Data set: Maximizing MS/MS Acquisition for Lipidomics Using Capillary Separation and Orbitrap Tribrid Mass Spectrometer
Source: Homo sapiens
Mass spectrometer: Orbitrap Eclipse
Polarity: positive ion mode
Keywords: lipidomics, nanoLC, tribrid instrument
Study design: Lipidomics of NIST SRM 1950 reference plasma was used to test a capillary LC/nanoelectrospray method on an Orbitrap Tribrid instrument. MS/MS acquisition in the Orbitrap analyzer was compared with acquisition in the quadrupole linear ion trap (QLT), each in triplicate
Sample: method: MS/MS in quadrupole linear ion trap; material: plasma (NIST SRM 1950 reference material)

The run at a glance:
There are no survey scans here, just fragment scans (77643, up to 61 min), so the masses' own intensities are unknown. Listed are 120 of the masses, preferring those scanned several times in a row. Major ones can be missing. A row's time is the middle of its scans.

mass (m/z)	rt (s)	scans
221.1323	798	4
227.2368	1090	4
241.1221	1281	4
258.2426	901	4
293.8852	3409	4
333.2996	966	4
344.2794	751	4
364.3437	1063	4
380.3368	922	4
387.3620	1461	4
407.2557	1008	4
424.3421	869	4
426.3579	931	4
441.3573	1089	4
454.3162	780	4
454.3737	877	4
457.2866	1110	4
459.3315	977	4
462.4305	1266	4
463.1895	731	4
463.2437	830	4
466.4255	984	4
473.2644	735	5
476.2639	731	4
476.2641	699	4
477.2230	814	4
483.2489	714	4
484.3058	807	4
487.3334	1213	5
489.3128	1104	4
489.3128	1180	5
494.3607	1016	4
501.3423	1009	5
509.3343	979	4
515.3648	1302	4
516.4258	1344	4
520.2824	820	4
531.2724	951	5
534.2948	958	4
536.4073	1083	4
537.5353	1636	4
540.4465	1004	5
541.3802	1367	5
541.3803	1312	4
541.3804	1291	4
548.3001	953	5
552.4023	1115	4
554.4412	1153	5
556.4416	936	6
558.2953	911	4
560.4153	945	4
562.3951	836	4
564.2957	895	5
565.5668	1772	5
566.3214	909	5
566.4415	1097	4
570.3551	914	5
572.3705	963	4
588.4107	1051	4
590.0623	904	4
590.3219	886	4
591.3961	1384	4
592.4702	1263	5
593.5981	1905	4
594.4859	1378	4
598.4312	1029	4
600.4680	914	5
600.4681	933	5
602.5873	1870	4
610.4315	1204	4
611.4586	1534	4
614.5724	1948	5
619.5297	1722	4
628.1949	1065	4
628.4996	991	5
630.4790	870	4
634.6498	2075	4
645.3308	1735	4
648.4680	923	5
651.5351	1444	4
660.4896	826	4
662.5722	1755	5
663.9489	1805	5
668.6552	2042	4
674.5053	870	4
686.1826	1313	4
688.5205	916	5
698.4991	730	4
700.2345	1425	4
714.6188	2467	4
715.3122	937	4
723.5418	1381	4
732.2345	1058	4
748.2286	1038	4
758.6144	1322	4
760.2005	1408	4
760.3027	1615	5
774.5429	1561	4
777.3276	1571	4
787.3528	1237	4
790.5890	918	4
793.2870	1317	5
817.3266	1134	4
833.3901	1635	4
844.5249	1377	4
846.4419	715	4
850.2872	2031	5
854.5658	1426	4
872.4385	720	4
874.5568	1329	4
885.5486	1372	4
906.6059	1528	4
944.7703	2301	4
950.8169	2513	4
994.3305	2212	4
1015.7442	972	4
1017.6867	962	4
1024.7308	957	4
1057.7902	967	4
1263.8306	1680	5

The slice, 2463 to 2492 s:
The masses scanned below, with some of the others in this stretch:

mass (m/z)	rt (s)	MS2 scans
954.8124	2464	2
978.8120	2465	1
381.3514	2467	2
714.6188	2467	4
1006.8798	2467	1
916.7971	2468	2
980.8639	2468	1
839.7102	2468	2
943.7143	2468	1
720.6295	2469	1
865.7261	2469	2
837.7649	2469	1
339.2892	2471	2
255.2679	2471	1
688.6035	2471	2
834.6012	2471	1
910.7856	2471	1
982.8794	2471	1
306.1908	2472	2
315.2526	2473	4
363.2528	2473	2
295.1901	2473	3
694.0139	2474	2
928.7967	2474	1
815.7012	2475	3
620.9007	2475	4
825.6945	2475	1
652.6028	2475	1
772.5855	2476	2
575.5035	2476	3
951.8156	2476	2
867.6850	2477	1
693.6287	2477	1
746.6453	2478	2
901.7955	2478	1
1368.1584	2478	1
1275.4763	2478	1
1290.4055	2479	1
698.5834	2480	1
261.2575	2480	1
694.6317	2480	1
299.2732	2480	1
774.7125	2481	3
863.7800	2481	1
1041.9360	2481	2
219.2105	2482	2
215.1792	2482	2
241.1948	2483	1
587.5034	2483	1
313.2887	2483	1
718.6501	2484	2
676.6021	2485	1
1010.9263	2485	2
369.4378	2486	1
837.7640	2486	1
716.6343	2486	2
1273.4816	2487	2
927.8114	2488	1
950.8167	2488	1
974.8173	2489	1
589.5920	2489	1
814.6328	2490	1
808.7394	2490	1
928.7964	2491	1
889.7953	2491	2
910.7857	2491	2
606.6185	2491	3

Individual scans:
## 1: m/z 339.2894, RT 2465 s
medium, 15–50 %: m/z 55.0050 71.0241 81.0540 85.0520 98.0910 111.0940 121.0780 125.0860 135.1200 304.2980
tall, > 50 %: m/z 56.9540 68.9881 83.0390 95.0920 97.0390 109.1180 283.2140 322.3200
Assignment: Ion formula probably C21H39O3+. A better scan would help confirm this. Some main peaks are unassigned, so the spectrum may be mixed.

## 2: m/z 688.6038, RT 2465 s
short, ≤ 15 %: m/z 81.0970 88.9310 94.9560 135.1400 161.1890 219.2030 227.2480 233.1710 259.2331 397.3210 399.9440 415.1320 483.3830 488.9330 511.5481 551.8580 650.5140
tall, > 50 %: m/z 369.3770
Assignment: Ion formula probably C47H78NO2+. A better scan would help confirm this. Some main peaks are unassigned, so the spectrum may be mixed.

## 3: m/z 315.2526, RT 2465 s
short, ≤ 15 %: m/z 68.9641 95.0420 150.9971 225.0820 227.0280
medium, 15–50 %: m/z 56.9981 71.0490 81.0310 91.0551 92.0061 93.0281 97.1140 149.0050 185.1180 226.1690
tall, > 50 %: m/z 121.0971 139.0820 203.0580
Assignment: The ion is C18H35O4+. A better scan would help confirm this. Some main peaks are unassigned, so the spectrum may be mixed.

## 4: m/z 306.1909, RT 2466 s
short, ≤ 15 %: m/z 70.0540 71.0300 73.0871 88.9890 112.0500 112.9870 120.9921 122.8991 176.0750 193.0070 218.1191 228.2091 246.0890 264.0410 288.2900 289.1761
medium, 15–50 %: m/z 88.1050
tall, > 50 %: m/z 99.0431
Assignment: Ion formula probably C14H28NO6+.
Peak assignments:
  99.0431 = C5H7O2+
  112.9870 = C4HO4+

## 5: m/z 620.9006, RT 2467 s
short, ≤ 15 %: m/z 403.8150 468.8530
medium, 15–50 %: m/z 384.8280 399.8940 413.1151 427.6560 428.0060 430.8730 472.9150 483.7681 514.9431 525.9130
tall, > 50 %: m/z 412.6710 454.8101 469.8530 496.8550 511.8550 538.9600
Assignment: Likely inorganic or metal-containing ion.

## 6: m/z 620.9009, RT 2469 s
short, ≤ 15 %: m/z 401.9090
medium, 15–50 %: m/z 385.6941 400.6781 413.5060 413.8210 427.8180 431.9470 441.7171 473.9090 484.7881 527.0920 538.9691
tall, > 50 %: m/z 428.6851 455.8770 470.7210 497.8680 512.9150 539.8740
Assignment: Likely inorganic or metal-containing ion.

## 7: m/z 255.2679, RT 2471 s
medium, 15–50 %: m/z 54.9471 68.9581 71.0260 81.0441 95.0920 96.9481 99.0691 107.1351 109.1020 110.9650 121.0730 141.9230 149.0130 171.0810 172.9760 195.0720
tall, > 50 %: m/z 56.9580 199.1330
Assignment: No confident match or formula.

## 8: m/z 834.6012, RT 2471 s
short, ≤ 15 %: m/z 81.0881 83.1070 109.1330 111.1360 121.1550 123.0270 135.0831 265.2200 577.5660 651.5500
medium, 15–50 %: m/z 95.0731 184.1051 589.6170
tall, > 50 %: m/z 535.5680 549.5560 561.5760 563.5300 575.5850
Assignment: Tentatively the lipid PC 40:6 (C48H84NO8P, [M+H]+).

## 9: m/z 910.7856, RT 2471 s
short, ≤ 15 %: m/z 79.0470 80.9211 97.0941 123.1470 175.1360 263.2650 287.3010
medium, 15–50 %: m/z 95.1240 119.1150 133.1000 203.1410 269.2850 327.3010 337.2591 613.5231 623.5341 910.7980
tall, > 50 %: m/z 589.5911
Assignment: Ion formula probably C58H104NO6+.

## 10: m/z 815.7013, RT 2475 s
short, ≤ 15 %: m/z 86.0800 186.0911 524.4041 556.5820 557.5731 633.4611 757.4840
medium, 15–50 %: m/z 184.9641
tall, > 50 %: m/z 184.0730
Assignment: Level 3: SM 42:1;O2 | C47H95N2O6P | [M+H]+.
Peak assignments:
  184.0730 = C5H15NO4P+

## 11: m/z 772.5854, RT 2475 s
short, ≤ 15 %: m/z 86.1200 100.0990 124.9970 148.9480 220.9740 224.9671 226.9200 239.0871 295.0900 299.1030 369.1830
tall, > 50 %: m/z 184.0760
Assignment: Ion formula probably C43H83NO8P+.
Peak assignments:
  184.0760 = C12H10NO+

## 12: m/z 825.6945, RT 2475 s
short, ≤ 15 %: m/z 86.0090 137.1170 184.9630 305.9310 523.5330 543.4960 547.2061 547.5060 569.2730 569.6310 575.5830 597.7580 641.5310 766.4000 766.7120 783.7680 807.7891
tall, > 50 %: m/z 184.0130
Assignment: Ion formula probably C51H94NaO6+.
Peak assignments:
  543.4960 = C33H67O5+

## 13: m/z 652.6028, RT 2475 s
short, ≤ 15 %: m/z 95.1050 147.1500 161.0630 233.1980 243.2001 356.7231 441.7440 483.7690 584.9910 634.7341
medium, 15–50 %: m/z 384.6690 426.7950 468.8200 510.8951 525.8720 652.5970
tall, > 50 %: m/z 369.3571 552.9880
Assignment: Ion formula probably C44H78NO2+. Some main peaks are unassigned, so the spectrum may be mixed.

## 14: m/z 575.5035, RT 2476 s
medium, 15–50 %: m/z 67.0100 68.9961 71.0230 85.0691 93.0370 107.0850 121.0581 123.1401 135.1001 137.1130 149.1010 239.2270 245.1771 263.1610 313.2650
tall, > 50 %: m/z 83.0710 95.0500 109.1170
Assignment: No annotation.

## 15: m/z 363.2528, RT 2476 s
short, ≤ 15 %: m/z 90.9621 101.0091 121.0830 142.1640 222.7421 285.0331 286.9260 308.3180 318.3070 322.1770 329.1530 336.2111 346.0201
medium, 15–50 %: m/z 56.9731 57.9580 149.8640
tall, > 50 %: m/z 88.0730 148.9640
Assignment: Ion formula probably C22H35O4+. Some main peaks are unassigned, so the spectrum may be mixed.

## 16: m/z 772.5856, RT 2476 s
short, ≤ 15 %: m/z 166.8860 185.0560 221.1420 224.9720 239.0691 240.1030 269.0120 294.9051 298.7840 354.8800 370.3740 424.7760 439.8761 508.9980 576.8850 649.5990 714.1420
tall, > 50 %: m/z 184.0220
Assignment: Ion formula probably C43H83NO8P+.

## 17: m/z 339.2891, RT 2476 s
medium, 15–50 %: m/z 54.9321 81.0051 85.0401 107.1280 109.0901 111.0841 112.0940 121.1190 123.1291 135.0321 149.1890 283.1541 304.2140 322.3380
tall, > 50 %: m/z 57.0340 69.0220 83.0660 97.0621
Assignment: Unknown.

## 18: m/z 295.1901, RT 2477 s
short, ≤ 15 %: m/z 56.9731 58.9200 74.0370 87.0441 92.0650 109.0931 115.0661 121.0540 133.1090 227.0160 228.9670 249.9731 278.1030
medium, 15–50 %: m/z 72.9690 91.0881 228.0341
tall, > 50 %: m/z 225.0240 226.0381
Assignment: Likely siloxane background ion. A better scan would help confirm this.

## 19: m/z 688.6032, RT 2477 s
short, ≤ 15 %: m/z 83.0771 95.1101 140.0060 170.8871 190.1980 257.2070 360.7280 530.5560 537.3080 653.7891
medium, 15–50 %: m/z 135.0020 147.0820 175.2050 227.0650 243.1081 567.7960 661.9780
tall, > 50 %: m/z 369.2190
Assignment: Ion formula probably C47H78NO2+. A better scan would help confirm this. Some main peaks are unassigned, so the spectrum may be mixed.

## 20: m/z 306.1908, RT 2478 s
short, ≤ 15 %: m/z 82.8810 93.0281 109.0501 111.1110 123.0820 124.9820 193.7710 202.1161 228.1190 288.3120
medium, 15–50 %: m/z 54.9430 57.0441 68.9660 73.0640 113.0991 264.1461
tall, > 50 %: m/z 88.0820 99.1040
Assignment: Unassigned.

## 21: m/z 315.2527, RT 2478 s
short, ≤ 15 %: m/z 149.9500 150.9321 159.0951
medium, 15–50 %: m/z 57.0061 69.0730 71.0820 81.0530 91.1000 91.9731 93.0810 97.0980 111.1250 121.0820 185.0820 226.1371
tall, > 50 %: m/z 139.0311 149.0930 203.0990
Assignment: The ion is C18H35O4+. A better scan would help confirm this. Some main peaks are unassigned, so the spectrum may be mixed.

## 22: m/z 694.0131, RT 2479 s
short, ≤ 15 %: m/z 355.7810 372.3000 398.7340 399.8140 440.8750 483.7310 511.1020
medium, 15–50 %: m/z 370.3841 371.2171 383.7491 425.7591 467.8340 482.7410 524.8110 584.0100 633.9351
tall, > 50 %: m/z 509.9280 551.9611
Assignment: Likely inorganic or metal-containing ion.

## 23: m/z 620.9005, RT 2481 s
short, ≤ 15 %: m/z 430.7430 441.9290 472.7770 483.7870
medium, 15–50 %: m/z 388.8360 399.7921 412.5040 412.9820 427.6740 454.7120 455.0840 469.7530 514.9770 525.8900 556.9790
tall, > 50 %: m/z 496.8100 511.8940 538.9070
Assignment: Likely inorganic or metal-containing ion.

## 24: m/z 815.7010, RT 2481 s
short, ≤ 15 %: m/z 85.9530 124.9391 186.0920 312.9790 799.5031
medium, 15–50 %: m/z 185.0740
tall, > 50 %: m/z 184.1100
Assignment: Probably SM 42:1;O2, C47H96N2O6P, as [M]+.
Peak assignments:
  184.1100 = C6H19NO3P+

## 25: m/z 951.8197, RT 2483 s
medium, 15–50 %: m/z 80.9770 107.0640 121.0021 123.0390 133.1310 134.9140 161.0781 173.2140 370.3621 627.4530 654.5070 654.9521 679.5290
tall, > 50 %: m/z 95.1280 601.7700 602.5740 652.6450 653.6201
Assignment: Ion formula probably C61H108NO6+. What was isolated is the M+1 isotope of that ion.

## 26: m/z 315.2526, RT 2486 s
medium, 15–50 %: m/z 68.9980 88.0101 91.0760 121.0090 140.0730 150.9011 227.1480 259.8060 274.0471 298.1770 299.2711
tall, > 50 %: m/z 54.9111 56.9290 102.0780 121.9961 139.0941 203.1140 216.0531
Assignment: The ion is C18H35O4+. A better scan would help confirm this. Some main peaks are unassigned, so the spectrum may be mixed.

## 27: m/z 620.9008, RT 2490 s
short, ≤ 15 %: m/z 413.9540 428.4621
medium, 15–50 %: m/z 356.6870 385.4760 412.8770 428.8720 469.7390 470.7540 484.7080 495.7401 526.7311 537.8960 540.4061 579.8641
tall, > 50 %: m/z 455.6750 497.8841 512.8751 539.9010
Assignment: Likely inorganic or metal-containing ion.

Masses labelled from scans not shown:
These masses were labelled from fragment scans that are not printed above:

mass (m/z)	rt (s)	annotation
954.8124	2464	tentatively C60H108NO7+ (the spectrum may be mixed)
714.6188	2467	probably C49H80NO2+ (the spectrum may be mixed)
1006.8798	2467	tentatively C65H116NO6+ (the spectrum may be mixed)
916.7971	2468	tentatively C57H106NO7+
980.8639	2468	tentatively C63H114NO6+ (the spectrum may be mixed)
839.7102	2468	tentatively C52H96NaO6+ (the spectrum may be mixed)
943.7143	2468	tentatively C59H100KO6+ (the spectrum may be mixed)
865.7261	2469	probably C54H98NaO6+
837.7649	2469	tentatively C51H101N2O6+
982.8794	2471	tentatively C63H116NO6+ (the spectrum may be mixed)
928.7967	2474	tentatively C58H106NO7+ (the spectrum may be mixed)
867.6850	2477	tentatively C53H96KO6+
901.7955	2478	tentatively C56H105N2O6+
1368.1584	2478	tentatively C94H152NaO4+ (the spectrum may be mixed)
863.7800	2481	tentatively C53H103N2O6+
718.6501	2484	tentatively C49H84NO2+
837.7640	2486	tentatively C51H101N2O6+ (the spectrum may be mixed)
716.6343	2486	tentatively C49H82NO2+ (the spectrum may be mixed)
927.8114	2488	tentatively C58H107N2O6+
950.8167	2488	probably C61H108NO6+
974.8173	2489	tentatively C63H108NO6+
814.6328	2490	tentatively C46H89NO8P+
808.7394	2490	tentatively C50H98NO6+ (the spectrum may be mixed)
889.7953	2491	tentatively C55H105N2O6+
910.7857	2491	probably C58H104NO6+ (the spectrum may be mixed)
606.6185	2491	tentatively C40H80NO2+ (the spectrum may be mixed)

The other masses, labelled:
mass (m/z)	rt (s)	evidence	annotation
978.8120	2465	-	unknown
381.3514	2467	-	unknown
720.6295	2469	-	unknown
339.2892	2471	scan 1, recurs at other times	tentatively C21H39O3+ (the spectrum may be mixed) (perhaps background, or a peak's tail)
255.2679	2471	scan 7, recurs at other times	unknown (perhaps background, or a peak's tail)
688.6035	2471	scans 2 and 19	tentatively C47H78NO2+ (the spectrum may be mixed)
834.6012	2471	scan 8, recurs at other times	tentatively PC 40:6, C48H84NO8P [M+H]+ (perhaps background, or a peak's tail)
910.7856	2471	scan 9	tentatively C58H104NO6+
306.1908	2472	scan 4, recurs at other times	tentatively C14H28NO6+ (perhaps background, or a peak's tail)
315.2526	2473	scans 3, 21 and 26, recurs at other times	probably C18H35O4+ (the spectrum may be mixed) (perhaps background, or a peak's tail)
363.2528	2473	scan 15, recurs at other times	tentatively C22H35O4+ (the spectrum may be mixed) (perhaps background, or a peak's tail)
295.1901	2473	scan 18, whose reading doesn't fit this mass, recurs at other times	unknown (perhaps background, or a peak's tail)
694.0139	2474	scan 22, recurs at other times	probably an inorganic or metal-containing ion (perhaps background, or a peak's tail)
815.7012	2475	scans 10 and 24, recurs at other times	SM 42:1;O2, C47H95N2O6P [M+H]+ (perhaps background, or a peak's tail)
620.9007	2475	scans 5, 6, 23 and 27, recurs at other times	probably an inorganic or metal-containing ion (perhaps background, or a peak's tail)
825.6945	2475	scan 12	tentatively C51H94NaO6+
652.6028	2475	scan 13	tentatively C44H78NO2+ (the spectrum may be mixed)
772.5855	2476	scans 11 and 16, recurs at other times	tentatively C43H83NO8P+ (perhaps background, or a peak's tail)
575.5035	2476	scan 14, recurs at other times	unknown (perhaps background, or a peak's tail)
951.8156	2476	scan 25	perhaps an isotope peak of C61H108NO6+
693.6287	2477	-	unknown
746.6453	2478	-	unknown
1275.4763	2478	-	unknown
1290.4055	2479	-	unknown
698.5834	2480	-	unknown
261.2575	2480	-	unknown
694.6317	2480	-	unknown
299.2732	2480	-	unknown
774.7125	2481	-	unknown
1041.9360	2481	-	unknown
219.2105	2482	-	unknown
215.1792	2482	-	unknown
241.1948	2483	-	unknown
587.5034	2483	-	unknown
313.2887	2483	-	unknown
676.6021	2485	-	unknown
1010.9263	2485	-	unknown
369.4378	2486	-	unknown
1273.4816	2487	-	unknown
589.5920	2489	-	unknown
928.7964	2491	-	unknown